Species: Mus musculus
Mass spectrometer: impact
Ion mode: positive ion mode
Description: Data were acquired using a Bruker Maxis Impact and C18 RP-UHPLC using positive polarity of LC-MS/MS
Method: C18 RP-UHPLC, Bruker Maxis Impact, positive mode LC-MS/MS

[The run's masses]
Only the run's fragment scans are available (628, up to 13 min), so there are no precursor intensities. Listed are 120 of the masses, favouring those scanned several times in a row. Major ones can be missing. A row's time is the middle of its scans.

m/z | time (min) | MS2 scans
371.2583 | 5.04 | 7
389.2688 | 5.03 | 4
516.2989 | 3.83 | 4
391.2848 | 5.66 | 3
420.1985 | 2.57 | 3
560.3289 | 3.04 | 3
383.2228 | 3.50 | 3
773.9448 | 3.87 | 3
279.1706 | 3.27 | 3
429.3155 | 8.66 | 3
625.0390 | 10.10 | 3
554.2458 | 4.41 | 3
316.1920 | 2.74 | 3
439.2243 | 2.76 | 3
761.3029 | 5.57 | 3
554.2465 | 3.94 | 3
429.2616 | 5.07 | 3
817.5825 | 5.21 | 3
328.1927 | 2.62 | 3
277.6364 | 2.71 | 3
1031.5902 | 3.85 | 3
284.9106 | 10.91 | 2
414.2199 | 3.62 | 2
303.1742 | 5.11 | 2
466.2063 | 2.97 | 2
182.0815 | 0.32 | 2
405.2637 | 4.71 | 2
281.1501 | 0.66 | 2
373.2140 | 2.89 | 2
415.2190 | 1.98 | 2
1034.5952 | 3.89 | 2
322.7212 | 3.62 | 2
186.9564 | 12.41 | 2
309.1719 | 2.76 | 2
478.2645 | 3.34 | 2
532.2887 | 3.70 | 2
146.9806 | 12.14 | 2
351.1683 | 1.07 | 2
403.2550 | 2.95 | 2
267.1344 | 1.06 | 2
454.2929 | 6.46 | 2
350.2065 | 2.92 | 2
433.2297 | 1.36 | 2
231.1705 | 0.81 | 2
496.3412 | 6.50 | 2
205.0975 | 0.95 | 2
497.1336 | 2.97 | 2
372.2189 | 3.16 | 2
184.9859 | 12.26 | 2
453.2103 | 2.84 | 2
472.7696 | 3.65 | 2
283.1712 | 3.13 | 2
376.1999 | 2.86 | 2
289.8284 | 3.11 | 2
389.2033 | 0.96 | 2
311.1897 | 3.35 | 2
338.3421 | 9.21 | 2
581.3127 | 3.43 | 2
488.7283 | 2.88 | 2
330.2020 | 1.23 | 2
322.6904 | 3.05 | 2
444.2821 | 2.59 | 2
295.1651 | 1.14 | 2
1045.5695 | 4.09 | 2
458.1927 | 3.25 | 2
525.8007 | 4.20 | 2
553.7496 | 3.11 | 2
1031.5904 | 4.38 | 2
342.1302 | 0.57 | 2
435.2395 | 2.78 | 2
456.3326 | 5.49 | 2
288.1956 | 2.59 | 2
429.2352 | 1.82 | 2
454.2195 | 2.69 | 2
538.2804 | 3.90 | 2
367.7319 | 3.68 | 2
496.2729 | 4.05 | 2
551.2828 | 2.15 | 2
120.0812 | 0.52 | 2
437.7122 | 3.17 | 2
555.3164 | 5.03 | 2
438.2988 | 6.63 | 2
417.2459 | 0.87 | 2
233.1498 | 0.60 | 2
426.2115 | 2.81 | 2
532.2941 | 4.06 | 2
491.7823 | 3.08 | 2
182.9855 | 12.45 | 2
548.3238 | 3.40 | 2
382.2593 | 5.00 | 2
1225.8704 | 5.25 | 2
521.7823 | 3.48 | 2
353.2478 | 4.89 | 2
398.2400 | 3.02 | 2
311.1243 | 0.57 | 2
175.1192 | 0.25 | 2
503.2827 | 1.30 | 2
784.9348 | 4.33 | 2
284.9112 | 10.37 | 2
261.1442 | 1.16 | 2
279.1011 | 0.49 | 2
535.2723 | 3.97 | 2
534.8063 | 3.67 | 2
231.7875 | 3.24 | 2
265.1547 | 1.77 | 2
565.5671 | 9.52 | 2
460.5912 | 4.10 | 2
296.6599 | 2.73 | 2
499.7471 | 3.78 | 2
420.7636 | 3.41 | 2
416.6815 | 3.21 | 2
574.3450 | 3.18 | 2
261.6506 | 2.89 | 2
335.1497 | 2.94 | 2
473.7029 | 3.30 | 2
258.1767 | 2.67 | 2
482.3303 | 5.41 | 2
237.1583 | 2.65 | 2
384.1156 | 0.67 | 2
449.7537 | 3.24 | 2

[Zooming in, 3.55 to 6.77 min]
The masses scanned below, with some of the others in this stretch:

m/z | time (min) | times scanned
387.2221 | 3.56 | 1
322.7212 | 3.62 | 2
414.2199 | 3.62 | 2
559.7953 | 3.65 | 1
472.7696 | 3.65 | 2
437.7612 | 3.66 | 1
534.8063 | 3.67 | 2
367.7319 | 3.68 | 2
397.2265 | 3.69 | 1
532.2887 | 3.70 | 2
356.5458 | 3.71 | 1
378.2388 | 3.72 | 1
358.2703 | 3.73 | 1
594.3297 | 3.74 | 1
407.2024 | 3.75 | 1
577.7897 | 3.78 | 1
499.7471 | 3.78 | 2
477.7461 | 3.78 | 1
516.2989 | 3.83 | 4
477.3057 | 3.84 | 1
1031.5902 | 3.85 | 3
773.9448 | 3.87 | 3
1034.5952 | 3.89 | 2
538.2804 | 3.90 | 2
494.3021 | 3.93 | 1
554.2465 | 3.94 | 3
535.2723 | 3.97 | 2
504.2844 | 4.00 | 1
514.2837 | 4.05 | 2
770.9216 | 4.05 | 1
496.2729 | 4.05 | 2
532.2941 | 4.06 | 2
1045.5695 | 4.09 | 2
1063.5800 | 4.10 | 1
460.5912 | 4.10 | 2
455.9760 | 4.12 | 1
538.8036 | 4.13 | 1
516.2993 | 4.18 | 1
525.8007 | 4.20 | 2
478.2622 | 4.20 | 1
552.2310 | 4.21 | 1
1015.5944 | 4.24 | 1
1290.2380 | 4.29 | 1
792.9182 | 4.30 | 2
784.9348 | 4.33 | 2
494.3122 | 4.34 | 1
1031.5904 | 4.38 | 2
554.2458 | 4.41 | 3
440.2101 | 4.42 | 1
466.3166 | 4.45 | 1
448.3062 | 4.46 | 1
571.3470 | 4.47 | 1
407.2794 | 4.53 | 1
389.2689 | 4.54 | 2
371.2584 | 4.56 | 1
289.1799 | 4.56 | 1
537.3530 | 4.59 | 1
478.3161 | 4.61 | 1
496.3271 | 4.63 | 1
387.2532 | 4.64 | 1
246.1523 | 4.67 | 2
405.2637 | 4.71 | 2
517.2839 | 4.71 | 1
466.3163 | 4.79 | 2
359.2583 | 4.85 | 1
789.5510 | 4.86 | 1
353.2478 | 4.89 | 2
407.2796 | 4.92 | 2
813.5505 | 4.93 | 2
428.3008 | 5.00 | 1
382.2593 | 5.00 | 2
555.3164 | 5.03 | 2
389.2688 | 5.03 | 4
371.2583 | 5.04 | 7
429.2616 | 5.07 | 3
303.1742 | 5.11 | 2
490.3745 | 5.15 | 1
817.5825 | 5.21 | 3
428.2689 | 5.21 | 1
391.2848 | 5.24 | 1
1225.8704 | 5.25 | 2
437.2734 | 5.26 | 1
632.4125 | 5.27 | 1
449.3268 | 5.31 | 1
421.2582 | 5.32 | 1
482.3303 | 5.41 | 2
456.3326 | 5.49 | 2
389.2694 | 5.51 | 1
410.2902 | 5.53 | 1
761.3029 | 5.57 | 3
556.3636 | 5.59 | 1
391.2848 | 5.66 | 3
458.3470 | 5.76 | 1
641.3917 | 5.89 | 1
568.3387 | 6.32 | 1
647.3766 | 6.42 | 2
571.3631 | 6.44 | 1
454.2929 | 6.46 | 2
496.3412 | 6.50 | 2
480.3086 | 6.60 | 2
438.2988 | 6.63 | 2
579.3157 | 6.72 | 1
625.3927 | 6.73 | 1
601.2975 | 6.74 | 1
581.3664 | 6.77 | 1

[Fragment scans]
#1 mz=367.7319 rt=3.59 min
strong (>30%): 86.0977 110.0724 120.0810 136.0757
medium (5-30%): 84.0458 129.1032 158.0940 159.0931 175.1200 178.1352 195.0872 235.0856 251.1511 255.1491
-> No formula scored well. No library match.

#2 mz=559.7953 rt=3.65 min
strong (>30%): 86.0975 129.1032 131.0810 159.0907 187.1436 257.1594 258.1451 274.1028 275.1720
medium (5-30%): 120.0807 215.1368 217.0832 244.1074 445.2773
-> No formula scored well. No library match.

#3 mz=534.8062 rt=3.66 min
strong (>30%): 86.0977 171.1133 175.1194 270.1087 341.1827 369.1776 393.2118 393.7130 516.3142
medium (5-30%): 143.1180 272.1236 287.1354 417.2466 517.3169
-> Low-mass fragments fit 171.1133 C8H15N2O2+, 143.1180 C7H15N2O+. No formula scored well. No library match.

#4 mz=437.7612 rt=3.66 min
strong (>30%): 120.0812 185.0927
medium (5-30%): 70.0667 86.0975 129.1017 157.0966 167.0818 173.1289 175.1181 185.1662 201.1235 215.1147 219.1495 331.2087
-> Low-mass fragments fit 173.1289 C8H17N2O2+, 167.0818 C8H11N2O2+. No formula scored well. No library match.

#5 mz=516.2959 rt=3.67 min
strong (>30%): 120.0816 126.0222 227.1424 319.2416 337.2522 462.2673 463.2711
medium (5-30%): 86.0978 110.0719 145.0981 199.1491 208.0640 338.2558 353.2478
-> No formula scored well. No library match.

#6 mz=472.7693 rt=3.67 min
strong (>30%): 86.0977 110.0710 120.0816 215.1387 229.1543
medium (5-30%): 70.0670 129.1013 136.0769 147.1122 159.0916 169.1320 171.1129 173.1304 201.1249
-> Low-mass fragments fit 171.1129 C8H15N2O2+, 159.0916 C10H11N2+, 110.0710 C5H8N3+. No formula scored well. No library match.

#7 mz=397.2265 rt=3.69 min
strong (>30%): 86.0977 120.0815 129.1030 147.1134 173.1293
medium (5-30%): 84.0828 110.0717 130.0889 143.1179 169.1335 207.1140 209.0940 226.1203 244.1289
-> Low-mass fragments fit 169.1335 C9H17N2O+, 147.1134 C6H15N2O2+, 143.1179 C7H15N2O+, 110.0717 C5H8N3+. No formula scored well. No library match.

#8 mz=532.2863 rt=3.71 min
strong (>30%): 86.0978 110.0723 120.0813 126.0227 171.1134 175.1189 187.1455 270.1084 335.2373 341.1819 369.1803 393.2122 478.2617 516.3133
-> Low-mass fragments fit 171.1134 C8H15N2O2+. No formula scored well. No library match.

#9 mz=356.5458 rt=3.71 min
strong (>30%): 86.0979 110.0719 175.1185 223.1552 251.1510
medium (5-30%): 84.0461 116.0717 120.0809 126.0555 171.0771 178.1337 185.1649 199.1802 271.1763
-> Low-mass fragments fit 126.0555 C6H8NO2+. No formula scored well. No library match.

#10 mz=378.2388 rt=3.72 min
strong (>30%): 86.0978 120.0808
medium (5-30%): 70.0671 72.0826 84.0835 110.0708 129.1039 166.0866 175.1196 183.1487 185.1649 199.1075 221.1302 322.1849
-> Likely formula C20H31N3O4 ([M+H]+, ion C20H32N3O4+). Estimated probability 0.82.
Possible structures for C20H31N3O4 [M+H]+ (probability): Val-Leu-Phe, CC(C)CC(NC(=O)C(N)C(C)C)C(=O)NC(Cc1ccccc1)C(=O)O 15% | Leu-Val-Phe, CC(C)CC(N)C(=O)NC(C(=O)NC(Cc1ccccc1)C(=O)O)C(C)C 13% | Phe-Val-Ile, CCC(C)C(NC(=O)C(NC(=O)C(N)Cc1ccccc1)C(C)C)C(=O)O 6% | Ile-Val-Phe, CCC(C)C(N)C(=O)NC(C(=O)NC(Cc1ccccc1)C(=O)O)C(C)C 5% | something else 61%
Peak formulas, by exact mass: m/z 199.1075 C9H15N2O3+ (loss of C11H17NO) | m/z 185.1649 C10H21N2O+ (loss of C10H11NO3) | m/z 183.1487 C10H19N2O+ (loss of C10H13NO3) | m/z 166.0866 C9H12NO2+ | m/z 110.0708 C5H8N3+

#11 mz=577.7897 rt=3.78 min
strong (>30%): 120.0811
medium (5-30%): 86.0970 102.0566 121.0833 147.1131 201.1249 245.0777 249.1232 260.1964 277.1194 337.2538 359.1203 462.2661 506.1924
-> Low-mass fragments fit 147.1131 C6H15N2O2+, 86.0970 C5H12N+. No formula scored well. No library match.

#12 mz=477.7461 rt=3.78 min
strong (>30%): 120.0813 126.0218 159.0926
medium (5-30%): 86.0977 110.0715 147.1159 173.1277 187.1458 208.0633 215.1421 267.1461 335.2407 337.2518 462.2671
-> Low-mass fragments fit 110.0715 C5H8N3+. No formula scored well. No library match.

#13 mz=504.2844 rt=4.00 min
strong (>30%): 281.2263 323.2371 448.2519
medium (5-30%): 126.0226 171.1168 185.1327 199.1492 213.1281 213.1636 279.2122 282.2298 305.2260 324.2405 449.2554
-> Low-mass fragments fit 171.1168 C13H15+. No formula scored well. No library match.

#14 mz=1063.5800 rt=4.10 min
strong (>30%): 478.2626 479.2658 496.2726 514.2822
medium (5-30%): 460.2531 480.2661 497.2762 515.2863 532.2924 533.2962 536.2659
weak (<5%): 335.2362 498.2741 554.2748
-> Composition C52H91N2O16S2+; not identified further. Estimated probability 0.94.
Peak formulas, by exact mass: m/z 498.2741 C22H44NO9S+ | m/z 478.2626 C26H40NO5S+

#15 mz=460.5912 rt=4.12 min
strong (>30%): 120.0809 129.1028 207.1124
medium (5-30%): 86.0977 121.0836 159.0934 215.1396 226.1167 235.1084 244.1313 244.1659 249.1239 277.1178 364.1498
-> No formula scored well. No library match.

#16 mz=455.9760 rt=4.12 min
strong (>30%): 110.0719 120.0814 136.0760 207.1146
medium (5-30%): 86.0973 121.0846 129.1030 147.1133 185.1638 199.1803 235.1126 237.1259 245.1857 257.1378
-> Low-mass fragments fit 147.1133 C6H15N2O2+. No formula scored well. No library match.

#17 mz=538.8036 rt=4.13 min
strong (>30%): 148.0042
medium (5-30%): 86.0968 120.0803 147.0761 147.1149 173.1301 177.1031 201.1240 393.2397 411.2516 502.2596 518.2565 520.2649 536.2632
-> Low-mass fragments fit 147.0761 C5H11N2O3+, 86.0968 C5H12N+. No formula scored well. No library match.

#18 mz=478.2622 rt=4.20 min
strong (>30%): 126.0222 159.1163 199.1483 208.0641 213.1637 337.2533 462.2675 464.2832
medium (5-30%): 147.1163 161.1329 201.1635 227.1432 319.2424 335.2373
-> Level 3: related to the [M+H-2H2O]+ ion of (((3a,7a,14a)-3,7,14-trihydroxy-24-oxocholan-24-yl)amino)ethanesulfonic acid, CC(CCC(=O)NCCS(=O)(=O)O)C1CCC2(O)C3C(O)CC4CC(O)CCC4(C)C3CCC12C, with -H2 (-2.0157 Da). That gives C26H40NO5S+. Treat the relationship as a lead only.
Peak formulas, by exact mass: m/z 337.2533 C24H33O+ (loss of C2H7NO4S) | m/z 335.2373 C24H31O+ | m/z 319.2424 C24H31+ | m/z 227.1432 C16H19O+ | m/z 213.1637 C16H21+ | m/z 208.0641 C7H14NO4S+ | m/z 201.1635 C15H21+ | m/z 199.1483 C15H19+ | m/z 161.1329 C12H17+ | m/z 159.1163 C12H15+ | m/z 147.1163 C11H15+ | m/z 126.0222 C2H8NO3S+

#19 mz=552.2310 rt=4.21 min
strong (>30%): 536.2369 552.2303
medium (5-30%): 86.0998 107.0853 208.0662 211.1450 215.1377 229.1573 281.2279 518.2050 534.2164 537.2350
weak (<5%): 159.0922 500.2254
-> Tentative composition C24H34N5O10+. The call may need more than this one scan.

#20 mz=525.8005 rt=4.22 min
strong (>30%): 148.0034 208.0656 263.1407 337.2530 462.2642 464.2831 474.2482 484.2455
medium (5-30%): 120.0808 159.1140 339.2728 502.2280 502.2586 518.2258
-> No formula scored well. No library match.

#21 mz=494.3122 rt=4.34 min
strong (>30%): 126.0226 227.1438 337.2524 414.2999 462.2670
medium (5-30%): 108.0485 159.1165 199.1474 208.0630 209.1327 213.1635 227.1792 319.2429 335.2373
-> Tentative composition C27H44NO7+. A better scan would help confirm this. Estimated probability 0.85.
Peak formulas, by exact mass: m/z 414.2999 C26H40NO3+ (loss of CH4O4) | m/z 337.2524 C24H33O+ | m/z 335.2373 C24H31O+ | m/z 319.2429 C24H31+ | m/z 227.1792 C17H23+ | m/z 227.1438 C16H19O+ | m/z 213.1635 C16H21+ | m/z 209.1327 C16H17+ | m/z 199.1474 C15H19+ | m/z 159.1165 C12H15+

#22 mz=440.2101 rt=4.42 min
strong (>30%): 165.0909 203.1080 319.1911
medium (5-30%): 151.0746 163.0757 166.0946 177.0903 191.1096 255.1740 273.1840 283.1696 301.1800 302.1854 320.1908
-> Composition C22H34NO6S+; not identified further. Estimated probability 0.92.
Peak formulas, by exact mass: m/z 319.1911 C19H27O4+ (loss of C3H7NO2S) | m/z 301.1800 C19H25O3+ (loss of C3H9NO3S) | m/z 283.1696 C19H23O2+ | m/z 255.1740 C18H23O+ (loss of C4H11NO5S) | m/z 191.1096 C9H19O2S+ | m/z 177.0903 C11H13O2+ | m/z 165.0909 C10H13O2+ | m/z 163.0757 C10H11O2+ | m/z 151.0746 C9H11O2+

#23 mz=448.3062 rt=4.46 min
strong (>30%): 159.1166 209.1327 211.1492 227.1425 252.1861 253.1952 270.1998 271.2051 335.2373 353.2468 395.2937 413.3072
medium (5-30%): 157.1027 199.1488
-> Composition C26H42NO5+; not identified further.

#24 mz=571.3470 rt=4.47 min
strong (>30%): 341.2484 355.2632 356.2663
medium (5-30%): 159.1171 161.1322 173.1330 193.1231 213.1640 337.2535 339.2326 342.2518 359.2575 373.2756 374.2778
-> Likely formula C30H50O10 ([M+H]+, ion C30H51O10+). Much of the strong signal is not assigned to this ion.

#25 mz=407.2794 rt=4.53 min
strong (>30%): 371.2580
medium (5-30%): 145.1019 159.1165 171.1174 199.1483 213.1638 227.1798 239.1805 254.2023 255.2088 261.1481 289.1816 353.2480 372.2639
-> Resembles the [M+H-H2O]+ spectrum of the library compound (CC(CC(=O)O)C1CCC2C3C(O)CC4CC(O)CCC4(C)C3CC(O)C12C, m/z 377.2686); the precursor differs by +CH2O. That gives C24H39O5+. Treat the relationship as a lead only.
Peak formulas, by exact mass: m/z 371.2580 C24H35O3+ (loss of 2 H2O) | m/z 353.2480 C24H33O2+ (loss of 3 H2O) | m/z 261.1481 C16H21O3+ (loss of C8H18O2) | m/z 254.2023 C19H26+• | m/z 227.1798 C17H23+ (loss of C7H16O5) | m/z 213.1638 C16H21+ (loss of C8H18O5) | m/z 199.1483 C15H19+ | m/z 171.1174 C13H15+ | m/z 159.1165 C12H15+ | m/z 145.1019 C11H13+

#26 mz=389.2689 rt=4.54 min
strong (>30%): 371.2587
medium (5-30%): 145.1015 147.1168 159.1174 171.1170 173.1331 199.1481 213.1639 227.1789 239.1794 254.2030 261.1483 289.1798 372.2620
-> Tentatively alpha-Phocaecholic acid, CC(CC(O)C(=O)O)C1CCC2C3C(O)CC4CC(O)CCC4(C)C3CC(O)C12C (C24H40O6, [M+H-2H2O]+). Estimated probability 0.67. Likely class: Steroids and steroid derivatives.
Possible structures for C24H40O6 [M+H-2H2O]+ (probability): alpha-Phocaecholic acid, CC(CC(O)C(=O)O)C1CCC2C3C(O)CC4CC(O)CCC4(C)C3CC(O)C12C 67% | CC(CC(O)C(=O)O)C1CC(O)C2C3C(O)CC4CC(O)CCC4(C)C3CCC12C 4% | something else 29%
Peak formulas, by exact mass: m/z 371.2587 C24H35O3+ (loss of H2O) | m/z 289.1798 C18H25O3+ (loss of C6H12O) | m/z 261.1483 C16H21O3+ (loss of C8H16O) | m/z 254.2030 C19H26+• | m/z 239.1794 C18H23+ (loss of C6H14O4) | m/z 227.1789 C17H23+ (loss of C7H14O4) | m/z 213.1639 C16H21+ (loss of C8H16O4) | m/z 199.1481 C15H19+ (loss of C9H18O4) | m/z 173.1331 C13H17+ | m/z 171.1170 C13H15+ | m/z 159.1174 C12H15+ | m/z 147.1168 C11H15+ | m/z 145.1015 C11H13+

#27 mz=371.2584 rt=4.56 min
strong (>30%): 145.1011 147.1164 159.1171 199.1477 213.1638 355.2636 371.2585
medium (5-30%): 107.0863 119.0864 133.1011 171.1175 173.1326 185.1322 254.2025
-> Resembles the [M+H-2H2O]+ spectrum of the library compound (CC(CC(O)C(=O)O)C1CCC2C3C(O)CC4CC(O)CCC4(C)C3CCC12C, m/z 373.2737); the precursor differs by -H2. Ion formula C24H35O3+. The scaffold is a hypothesis.
Peak formulas, by exact mass: m/z 371.2585 precursor | m/z 254.2025 C19H26+• | m/z 213.1638 C16H21+ (loss of C8H14O3) | m/z 199.1477 C15H19+ (loss of C9H16O3) | m/z 185.1322 C14H17+ (loss of C10H18O3) | m/z 173.1326 C13H17+ (loss of C11H18O3) | m/z 171.1175 C13H15+ | m/z 159.1171 C12H15+ | m/z 147.1164 C11H15+ | m/z 145.1011 C11H13+ | m/z 133.1011 C10H13+ | m/z 119.0864 C9H11+ | m/z 107.0863 C8H11+

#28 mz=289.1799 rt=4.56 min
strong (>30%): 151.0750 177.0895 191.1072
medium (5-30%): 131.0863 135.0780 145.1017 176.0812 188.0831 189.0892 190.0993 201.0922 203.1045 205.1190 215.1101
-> Likely formula C18H24O3 ([M+H]+, ion C18H25O3+). Estimated probability 0.85.
Peak formulas, by exact mass: m/z 201.0922 C13H13O2+ (loss of C5H12O) | m/z 191.1072 C12H15O2+ (loss of C6H10O) | m/z 190.0993 C12H14O2+• | m/z 188.0831 C12H12O2+• | m/z 151.0750 C9H11O2+ (loss of C9H14O) | m/z 145.1017 C11H13+ (loss of C7H12O3) | m/z 131.0863 C10H11+ (loss of C8H14O3)

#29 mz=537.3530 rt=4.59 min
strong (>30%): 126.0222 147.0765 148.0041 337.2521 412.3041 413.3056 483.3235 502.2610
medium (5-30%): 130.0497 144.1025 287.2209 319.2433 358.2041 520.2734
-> Composition C29H49N2O7+; not identified further.

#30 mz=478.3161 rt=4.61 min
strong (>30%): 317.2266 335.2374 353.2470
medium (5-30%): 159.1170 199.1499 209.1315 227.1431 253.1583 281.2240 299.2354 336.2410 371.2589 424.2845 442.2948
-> Likely formula C27H43NO6 ([M+H]+, ion C27H44NO6+). Estimated probability 0.89. Likely class: Steroids and steroid derivatives.
Possible structures for C27H43NO6 [M+H]+ (probability): CC(NC(=O)CCC(C)C1CCC2C3C(=O)CC4CC(O)CCC4(C)C3CC(O)C12C)C(=O)O (in silico) 13% | CC(CCC(=O)N(C)CC(=O)O)C1CCC2C3C(=O)CC4CC(O)CCC4(C)C3CC(O)C12C (in silico) 3% | something else 84%
Peak formulas, by exact mass: m/z 442.2948 C27H40NO4+ (loss of 2 H2O) | m/z 424.2845 C27H38NO3+ (loss of 3 H2O) | m/z 371.2589 C24H35O3+ (loss of C3H9NO3) | m/z 353.2470 C24H33O2+ | m/z 335.2374 C24H31O+ | m/z 317.2266 C24H29+ | m/z 253.1583 C18H21O+ | m/z 227.1431 C16H19O+ | m/z 159.1170 C12H15+

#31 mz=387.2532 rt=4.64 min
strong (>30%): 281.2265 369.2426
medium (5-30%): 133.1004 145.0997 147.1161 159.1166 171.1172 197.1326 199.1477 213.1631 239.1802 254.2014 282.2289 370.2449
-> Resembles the [M+H-2H2O]+ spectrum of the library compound (CC(CC(=O)O)C1CCC2C3C(O)CC4CC(O)CCC4(C)C3CC(O)C12C, m/z 359.2581); the precursor differs by +CO. Ion formula C24H35O4+. The link is tentative.
Peak formulas, by exact mass: m/z 369.2426 C24H33O3+ (loss of H2O) | m/z 281.2265 C21H29+ (loss of C3H6O4) | m/z 239.1802 C18H23+ (loss of C6H12O4) | m/z 213.1631 C16H21+ (loss of C8H14O4) | m/z 199.1477 C15H19+ (loss of C9H16O4) | m/z 197.1326 C15H17+ (loss of C9H18O4) | m/z 171.1172 C13H15+ | m/z 159.1166 C12H15+ | m/z 147.1161 C11H15+ | m/z 133.1004 C10H13+

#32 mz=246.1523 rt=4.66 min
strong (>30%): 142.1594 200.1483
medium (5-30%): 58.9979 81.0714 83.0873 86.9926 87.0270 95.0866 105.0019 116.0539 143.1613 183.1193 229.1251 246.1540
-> Tentatively 2-octyl-1,3-thiazolidine-4-carboxylic acid, CCCCCCCCC1NC(C(=O)O)CS1 (C12H23NO2S, [M+H]+). Estimated probability 0.65. Likely class: Carboxylic acids and derivatives. A better scan would help confirm this.
Possible structures for C12H23NO2S [M+H]+ (probability): 2-octyl-1,3-thiazolidine-4-carboxylic acid, CCCCCCCCC1NC(C(=O)O)CS1 65% | something else 35%
Peak formulas, by exact mass: m/z 246.1540 precursor | m/z 229.1251 C12H21O2S+ (loss of NH3) | m/z 142.1594 C9H20N+ (loss of C3H4O2S) | m/z 116.0539 C5H10NS+ (loss of C7H14O2) | m/z 95.0866 C7H11+ (loss of C5H13NO2S) | m/z 87.0270 C4H7S+ (loss of C8H17NO2)

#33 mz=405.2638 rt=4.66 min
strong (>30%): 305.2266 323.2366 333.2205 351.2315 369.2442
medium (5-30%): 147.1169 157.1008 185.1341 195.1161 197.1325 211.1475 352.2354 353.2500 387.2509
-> [M+H]+, C24H36O5, C1C(=O)C2(C)C(C(C)CCC(=O)O)CCC2C2C(=O)CC3CC(O)CCC3(C)C12, 3a-7,12-diketo-cholanic-acid [level 2] No standard was run, so an isomer is possible.
Peak formulas, by exact mass: m/z 369.2442 C24H33O3+ (loss of 2 H2O) | m/z 351.2315 C24H31O2+ (loss of 3 H2O) | m/z 333.2205 C24H29O+ | m/z 323.2366 C23H31O+ | m/z 305.2266 C23H29+ | m/z 211.1475 C16H19+ (loss of C8H18O5) | m/z 197.1325 C15H17+ | m/z 195.1161 C15H15+ | m/z 157.1008 C12H13+ | m/z 147.1169 C11H15+

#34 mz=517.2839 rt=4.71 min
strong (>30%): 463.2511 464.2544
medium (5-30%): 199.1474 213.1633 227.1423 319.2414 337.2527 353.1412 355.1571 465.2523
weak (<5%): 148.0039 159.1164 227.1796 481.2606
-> Tentatively CC(CCC(=O)OCCS(=O)(=O)O)C1CCC2C3C(O)CC4CC(O)CCC4(C)C3CC(O)C12C (C26H44O8S, [M+H]+). Estimated probability 0.62. Likely class: Steroids and steroid derivatives.
Possible structures for C26H44O8S [M+H]+ (probability): CC(CCC(=O)OCCS(=O)(=O)O)C1CCC2C3C(O)CC4CC(O)CCC4(C)C3CC(O)C12C 62% | something else 38%
Peak formulas, by exact mass: m/z 481.2606 C26H41O6S+ (loss of 2 H2O) | m/z 465.2523 C22H41O8S+ (loss of C4H4) | m/z 463.2511 C26H39O5S+ (loss of 3 H2O) | m/z 355.1571 C18H27O5S+ (loss of C8H18O3) | m/z 337.2527 C24H33O+ | m/z 319.2414 C24H31+ | m/z 227.1796 C17H23+ | m/z 213.1633 C16H21+ | m/z 199.1474 C15H19+ | m/z 159.1164 C12H15+

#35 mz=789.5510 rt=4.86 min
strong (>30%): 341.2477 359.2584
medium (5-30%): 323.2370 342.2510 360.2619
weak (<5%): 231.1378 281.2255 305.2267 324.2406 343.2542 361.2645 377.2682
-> Composition C46H77O10+; not identified further. Estimated probability 1.00. Likely class: Steroids and steroid derivatives.
Peak formulas, by exact mass: m/z 359.2584 C23H35O3+ | m/z 341.2477 C23H33O2+ | m/z 323.2370 C23H31O+

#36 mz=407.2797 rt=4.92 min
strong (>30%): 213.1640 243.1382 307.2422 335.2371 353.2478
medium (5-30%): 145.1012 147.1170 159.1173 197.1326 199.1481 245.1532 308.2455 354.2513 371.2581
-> C24H38O5, seen as [M+H]+. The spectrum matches 3-alpha-7-beta-12-keto, CC(CCC(=O)O)C1CCC2C3C(O)CC4CC(O)CCC4(C)C3CC(=O)C12C (MSI level 2). Belongs to Steroids and steroid derivatives.
Peak formulas, by exact mass: m/z 371.2581 C24H35O3+ (loss of 2 H2O) | m/z 353.2478 C24H33O2+ (loss of 3 H2O) | m/z 335.2371 C24H31O+ | m/z 307.2422 C23H31+ | m/z 245.1532 C16H21O2+ (loss of C8H18O3) | m/z 213.1640 C16H21+ (loss of C8H18O5) | m/z 199.1481 C15H19+ | m/z 197.1326 C15H17+ | m/z 159.1173 C12H15+ | m/z 147.1170 C11H15+ | m/z 145.1012 C11H13+

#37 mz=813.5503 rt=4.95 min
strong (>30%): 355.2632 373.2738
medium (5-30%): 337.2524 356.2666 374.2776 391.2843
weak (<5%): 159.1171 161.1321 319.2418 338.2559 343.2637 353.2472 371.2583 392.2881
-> Appears at about the same time as scan 36, and the two masses fit one molecule, C24H38O5, as [M+H]+ there and [2M+H]+ here. The ion is then C48H77O10+.
Peak formulas, by exact mass: m/z 391.2843 C24H39O4+ | m/z 373.2738 C24H37O3+ | m/z 355.2632 C24H35O2+ | m/z 353.2472 C24H33O2+ | m/z 337.2524 C24H33O+ | m/z 159.1171 C12H15+

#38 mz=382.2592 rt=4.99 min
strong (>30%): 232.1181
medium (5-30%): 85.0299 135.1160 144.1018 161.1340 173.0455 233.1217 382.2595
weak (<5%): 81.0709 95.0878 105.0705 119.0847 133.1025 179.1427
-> A weak lead: CAR 14:3;O, C21H35NO5, [M+H]+. A better scan would help confirm this. Estimated probability 0.54.
Peak formulas, by exact mass: m/z 382.2595 precursor | m/z 232.1181 C10H18NO5+ (loss of C11H18) | m/z 173.0455 C7H9O5+ | m/z 144.1018 C7H14NO2+ | m/z 135.1160 C10H15+ | m/z 105.0705 C8H9+

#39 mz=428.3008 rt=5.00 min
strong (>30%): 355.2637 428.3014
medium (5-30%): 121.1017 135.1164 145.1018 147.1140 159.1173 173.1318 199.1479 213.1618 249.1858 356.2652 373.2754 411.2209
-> Composition C23H42NO6+; not identified further. A better scan would help confirm this.

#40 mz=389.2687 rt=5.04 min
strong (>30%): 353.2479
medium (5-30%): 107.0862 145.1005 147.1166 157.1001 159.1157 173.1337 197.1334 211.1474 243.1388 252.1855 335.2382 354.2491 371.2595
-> Likely formula C24H40O6 ([M+H-2H2O]+, ion C24H37O4+). Estimated probability 0.81. Likely class: Steroids and steroid derivatives.
Possible structures (probability): 3beta,7alpha,12alpha-Trihydroxychol-5-en-24-oic Acid, CC(CCC(=O)O)C1CCC2C3C(O)C=C4CC(O)CCC4(C)C3CC(O)C12C as [M+H-H2O]+ 11% | CC(CCC(=O)O)C1CCC2C3C(O)C(O)C4CC(O)CCC4(C)C3CC(O)C12C as [M+H-2H2O]+ 5% | CC(CCC(=O)O)C1CCC2C3C(=O)C(O)C4CC(O)CCC4(C)C3CCC12C as [M+H-H2O]+ 4% | something else 80%
Peak formulas, by exact mass: m/z 371.2595 C24H35O3+ (loss of H2O) | m/z 353.2479 C24H33O2+ (loss of 2 H2O) | m/z 335.2382 C24H31O+ (loss of 3 H2O) | m/z 243.1388 C16H19O2+ (loss of C8H18O2) | m/z 211.1474 C16H19+ (loss of C8H18O4) | m/z 197.1334 C15H17+ (loss of C9H20O4) | m/z 147.1166 C11H15+ | m/z 145.1005 C11H13+ | m/z 107.0862 C8H11+

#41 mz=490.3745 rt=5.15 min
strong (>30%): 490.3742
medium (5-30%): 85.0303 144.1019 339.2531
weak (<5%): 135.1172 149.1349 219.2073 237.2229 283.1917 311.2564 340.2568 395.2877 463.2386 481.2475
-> Low-mass fragments fit 144.1019 C7H14NO2+, 135.1172 C10H15+. No formula scored well. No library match.

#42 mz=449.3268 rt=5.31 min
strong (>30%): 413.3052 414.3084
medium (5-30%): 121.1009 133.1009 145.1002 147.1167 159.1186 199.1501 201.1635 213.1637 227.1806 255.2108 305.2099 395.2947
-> C27H46O6, [M+H-H2O]+, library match (level 2). SMILES CC(CCCC(CO)C(=O)O)C1CCC2C3C(O)CC4CC(O)CCC4(C)C3CC(O)C12C No standard was run, so an isomer is possible.
Peak formulas, by exact mass: m/z 413.3052 C27H41O3+ (loss of 2 H2O) | m/z 395.2947 C27H39O2+ (loss of 3 H2O) | m/z 255.2108 C19H27+ (loss of C8H18O5) | m/z 227.1806 C17H23+ | m/z 213.1637 C16H21+ | m/z 201.1635 C15H21+ | m/z 147.1167 C11H15+ | m/z 133.1009 C10H13+ | m/z 121.1009 C9H13+

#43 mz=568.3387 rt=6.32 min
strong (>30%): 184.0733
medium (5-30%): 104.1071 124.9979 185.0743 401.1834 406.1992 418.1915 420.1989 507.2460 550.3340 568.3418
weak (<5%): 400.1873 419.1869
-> LPC 22:6, C30H50NO7P, [M+H]+; lysophosphatidylcholine by its class-specific fragments.
Peak formulas, by exact mass: m/z 568.3418 precursor | m/z 406.1992 C18H33NO7P+ (loss of C12H18) | m/z 184.0733 C5H15NO4P+ | m/z 104.1071 C5H14NO+

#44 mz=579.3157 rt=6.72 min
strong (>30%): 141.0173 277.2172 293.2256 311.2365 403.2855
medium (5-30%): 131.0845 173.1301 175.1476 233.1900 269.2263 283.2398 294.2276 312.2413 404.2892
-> Tentative composition C31H47O10+. Estimated probability 0.88.
Peak formulas, by exact mass: m/z 403.2855 C25H39O4+ (loss of C6H8O6) | m/z 311.2365 C22H31O+ | m/z 277.2172 C18H29O2+ | m/z 269.2263 C20H29+ | m/z 233.1900 C16H25O+ | m/z 175.1476 C13H19+

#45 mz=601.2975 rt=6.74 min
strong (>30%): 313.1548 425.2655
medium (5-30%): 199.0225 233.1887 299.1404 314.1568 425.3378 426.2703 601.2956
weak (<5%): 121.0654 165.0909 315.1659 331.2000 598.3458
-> Tentative composition C31H46NaO10+. This ion alone may not settle the call.

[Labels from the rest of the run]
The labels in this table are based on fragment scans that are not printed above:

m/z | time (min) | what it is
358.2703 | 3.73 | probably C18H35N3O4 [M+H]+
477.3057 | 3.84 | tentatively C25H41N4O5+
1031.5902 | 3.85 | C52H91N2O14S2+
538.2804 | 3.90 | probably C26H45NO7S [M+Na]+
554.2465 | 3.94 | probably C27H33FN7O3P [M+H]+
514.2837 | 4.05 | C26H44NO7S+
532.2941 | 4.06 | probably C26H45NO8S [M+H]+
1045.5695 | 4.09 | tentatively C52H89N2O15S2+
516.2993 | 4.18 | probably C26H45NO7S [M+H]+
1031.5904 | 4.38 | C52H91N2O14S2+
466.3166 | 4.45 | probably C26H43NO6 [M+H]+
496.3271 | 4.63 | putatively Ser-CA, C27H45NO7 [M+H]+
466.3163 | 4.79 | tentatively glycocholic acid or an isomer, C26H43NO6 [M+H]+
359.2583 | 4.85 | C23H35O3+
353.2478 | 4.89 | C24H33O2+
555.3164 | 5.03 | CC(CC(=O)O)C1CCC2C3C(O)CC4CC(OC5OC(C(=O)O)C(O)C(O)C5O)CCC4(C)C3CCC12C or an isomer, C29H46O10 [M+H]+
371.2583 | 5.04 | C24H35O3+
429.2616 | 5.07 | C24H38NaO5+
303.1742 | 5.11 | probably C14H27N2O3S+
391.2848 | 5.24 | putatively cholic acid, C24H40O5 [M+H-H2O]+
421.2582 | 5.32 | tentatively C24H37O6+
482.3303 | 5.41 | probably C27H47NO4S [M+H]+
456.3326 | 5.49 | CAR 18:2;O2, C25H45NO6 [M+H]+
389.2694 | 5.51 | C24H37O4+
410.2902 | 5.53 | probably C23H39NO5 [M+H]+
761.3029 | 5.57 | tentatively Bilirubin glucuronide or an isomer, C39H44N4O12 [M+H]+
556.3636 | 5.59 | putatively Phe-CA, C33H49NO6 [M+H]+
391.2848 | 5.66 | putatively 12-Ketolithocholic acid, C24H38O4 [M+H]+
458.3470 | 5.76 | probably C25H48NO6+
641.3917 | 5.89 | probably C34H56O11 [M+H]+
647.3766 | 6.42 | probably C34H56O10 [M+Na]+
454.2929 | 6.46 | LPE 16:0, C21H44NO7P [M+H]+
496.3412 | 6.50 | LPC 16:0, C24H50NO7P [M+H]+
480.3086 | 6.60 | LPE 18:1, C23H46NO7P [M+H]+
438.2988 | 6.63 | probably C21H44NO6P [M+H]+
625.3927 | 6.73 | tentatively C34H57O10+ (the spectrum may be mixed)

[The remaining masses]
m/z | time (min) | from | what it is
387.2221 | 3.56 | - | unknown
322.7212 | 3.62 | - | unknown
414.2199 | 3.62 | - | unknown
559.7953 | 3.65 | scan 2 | unknown
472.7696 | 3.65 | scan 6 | unknown
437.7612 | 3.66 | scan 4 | unknown
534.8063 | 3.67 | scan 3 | unknown
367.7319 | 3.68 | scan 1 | unknown
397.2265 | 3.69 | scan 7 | unknown
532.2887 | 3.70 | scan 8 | unknown
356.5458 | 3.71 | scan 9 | unknown
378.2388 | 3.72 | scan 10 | probably C20H31N3O4 [M+H]+
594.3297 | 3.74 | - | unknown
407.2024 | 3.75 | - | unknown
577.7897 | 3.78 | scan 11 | unknown
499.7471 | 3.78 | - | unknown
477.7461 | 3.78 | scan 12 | unknown
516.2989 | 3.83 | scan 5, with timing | probably [M+H]+ of the molecule that gives 538.2804 (C26H45NO7S)
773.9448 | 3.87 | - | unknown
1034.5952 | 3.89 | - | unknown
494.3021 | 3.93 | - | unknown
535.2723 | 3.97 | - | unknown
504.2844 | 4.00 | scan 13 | unknown
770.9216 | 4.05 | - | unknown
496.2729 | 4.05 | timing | probably [M+H-2H2O]+ of the molecule that gives 532.2941 (C26H45NO8S)
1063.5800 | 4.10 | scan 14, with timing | probably [2M+H]+ of the molecule that gives 532.2941 (C26H45NO8S)
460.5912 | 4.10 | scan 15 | unknown
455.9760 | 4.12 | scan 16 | unknown
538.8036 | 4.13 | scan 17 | unknown
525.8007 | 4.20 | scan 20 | unknown
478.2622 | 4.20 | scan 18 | C26H40NO5S+
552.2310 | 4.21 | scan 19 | tentatively C24H34N5O10+
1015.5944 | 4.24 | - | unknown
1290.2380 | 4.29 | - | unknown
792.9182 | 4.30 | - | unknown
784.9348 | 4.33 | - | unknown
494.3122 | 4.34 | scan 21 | tentatively C27H44NO7+
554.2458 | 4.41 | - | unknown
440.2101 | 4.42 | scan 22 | C22H34NO6S+
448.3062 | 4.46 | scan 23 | probably C26H42NO5+
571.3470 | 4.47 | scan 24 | probably C30H50O10 [M+H]+ (the spectrum may be mixed)
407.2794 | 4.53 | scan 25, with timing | probably [M+H-H2O]+ of the molecule that gives 389.2689 (tentatively alpha-Phocaecholic acid)
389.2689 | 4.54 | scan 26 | tentatively alpha-Phocaecholic acid, C24H40O6 [M+H-2H2O]+
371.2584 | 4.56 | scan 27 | C24H35O3+
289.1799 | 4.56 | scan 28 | probably C18H24O3 [M+H]+
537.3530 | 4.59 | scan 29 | probably C29H49N2O7+
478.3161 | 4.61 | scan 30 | probably C27H43NO6 [M+H]+
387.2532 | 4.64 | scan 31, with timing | probably [M+H-H2O]+ of the molecule that gives 405.2637 (putatively 3a-7,12-diketo-cholanic-acid)
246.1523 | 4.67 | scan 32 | tentatively 2-octyl-1,3-thiazolidine-4-carboxylic acid, C12H23NO2S [M+H]+
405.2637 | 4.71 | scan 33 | putatively 3a-7,12-diketo-cholanic-acid, C24H36O5 [M+H]+
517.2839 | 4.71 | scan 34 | tentatively CC(CCC(=O)OCCS(=O)(=O)O)C1CCC2C3C(O)CC4CC(O)CCC4(C)C3CC(O)C12C, C26H44O8S [M+H]+
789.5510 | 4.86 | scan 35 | C46H77O10+
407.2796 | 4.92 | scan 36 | putatively 3-alpha-7-beta-12-keto, C24H38O5 [M+H]+
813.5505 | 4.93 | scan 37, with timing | probably [2M+H]+ of the molecule that gives 407.2796 (putatively 3-alpha-7-beta-12-keto)
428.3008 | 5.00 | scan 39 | probably C23H42NO6+
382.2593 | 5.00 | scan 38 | tentatively CAR 14:3;O, C21H35NO5 [M+H]+
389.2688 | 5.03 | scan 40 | probably C24H40O6 [M+H-2H2O]+
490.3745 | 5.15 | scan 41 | unknown
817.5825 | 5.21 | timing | probably [2M+H]+ of the molecule that gives 391.2848 (putatively cholic acid)
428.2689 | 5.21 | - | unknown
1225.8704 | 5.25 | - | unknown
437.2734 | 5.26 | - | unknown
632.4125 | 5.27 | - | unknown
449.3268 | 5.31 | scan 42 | putatively CC(CCCC(CO)C(=O)O)C1CCC2C3C(O)CC4CC(O)CCC4(C)C3CC(O)C12C, C27H46O6 [M+H-H2O]+
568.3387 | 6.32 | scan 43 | LPC 22:6, C30H50NO7P [M+H]+
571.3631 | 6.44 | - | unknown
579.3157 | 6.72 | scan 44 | tentatively C31H47O10+
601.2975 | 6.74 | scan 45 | tentatively C31H46NaO10+
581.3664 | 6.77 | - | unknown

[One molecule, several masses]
- At 3.90 min, 2 masses probably come from one molecule, C26H45NO7S: 538.2804 [M+Na]+ and 516.2989 [M+H]+.
- At 4.06 min, 3 masses probably come from one molecule, C26H45NO8S: 532.2941 [M+H]+, 496.2729 [M+H-2H2O]+ and 1063.5800 [2M+H]+.
- At 4.54 min, 2 masses probably come from one molecule, tentatively alpha-Phocaecholic acid (C24H40O6): 389.2689 [M+H-2H2O]+ and 407.2794 [M+H-H2O]+.
- At 4.71 min, 2 masses probably come from one molecule, putatively 3a-7,12-diketo-cholanic-acid (C24H36O5): 405.2637 [M+H]+ and 387.2532 [M+H-H2O]+.
- At 4.92 min, 2 masses probably come from one molecule, putatively 3-alpha-7-beta-12-keto (C24H38O5): 407.2796 [M+H]+ and 813.5505 [2M+H]+.
- At 5.24 min, 2 masses probably come from one molecule, putatively cholic acid (C24H40O5): 391.2848 [M+H-H2O]+ and 817.5825 [2M+H]+.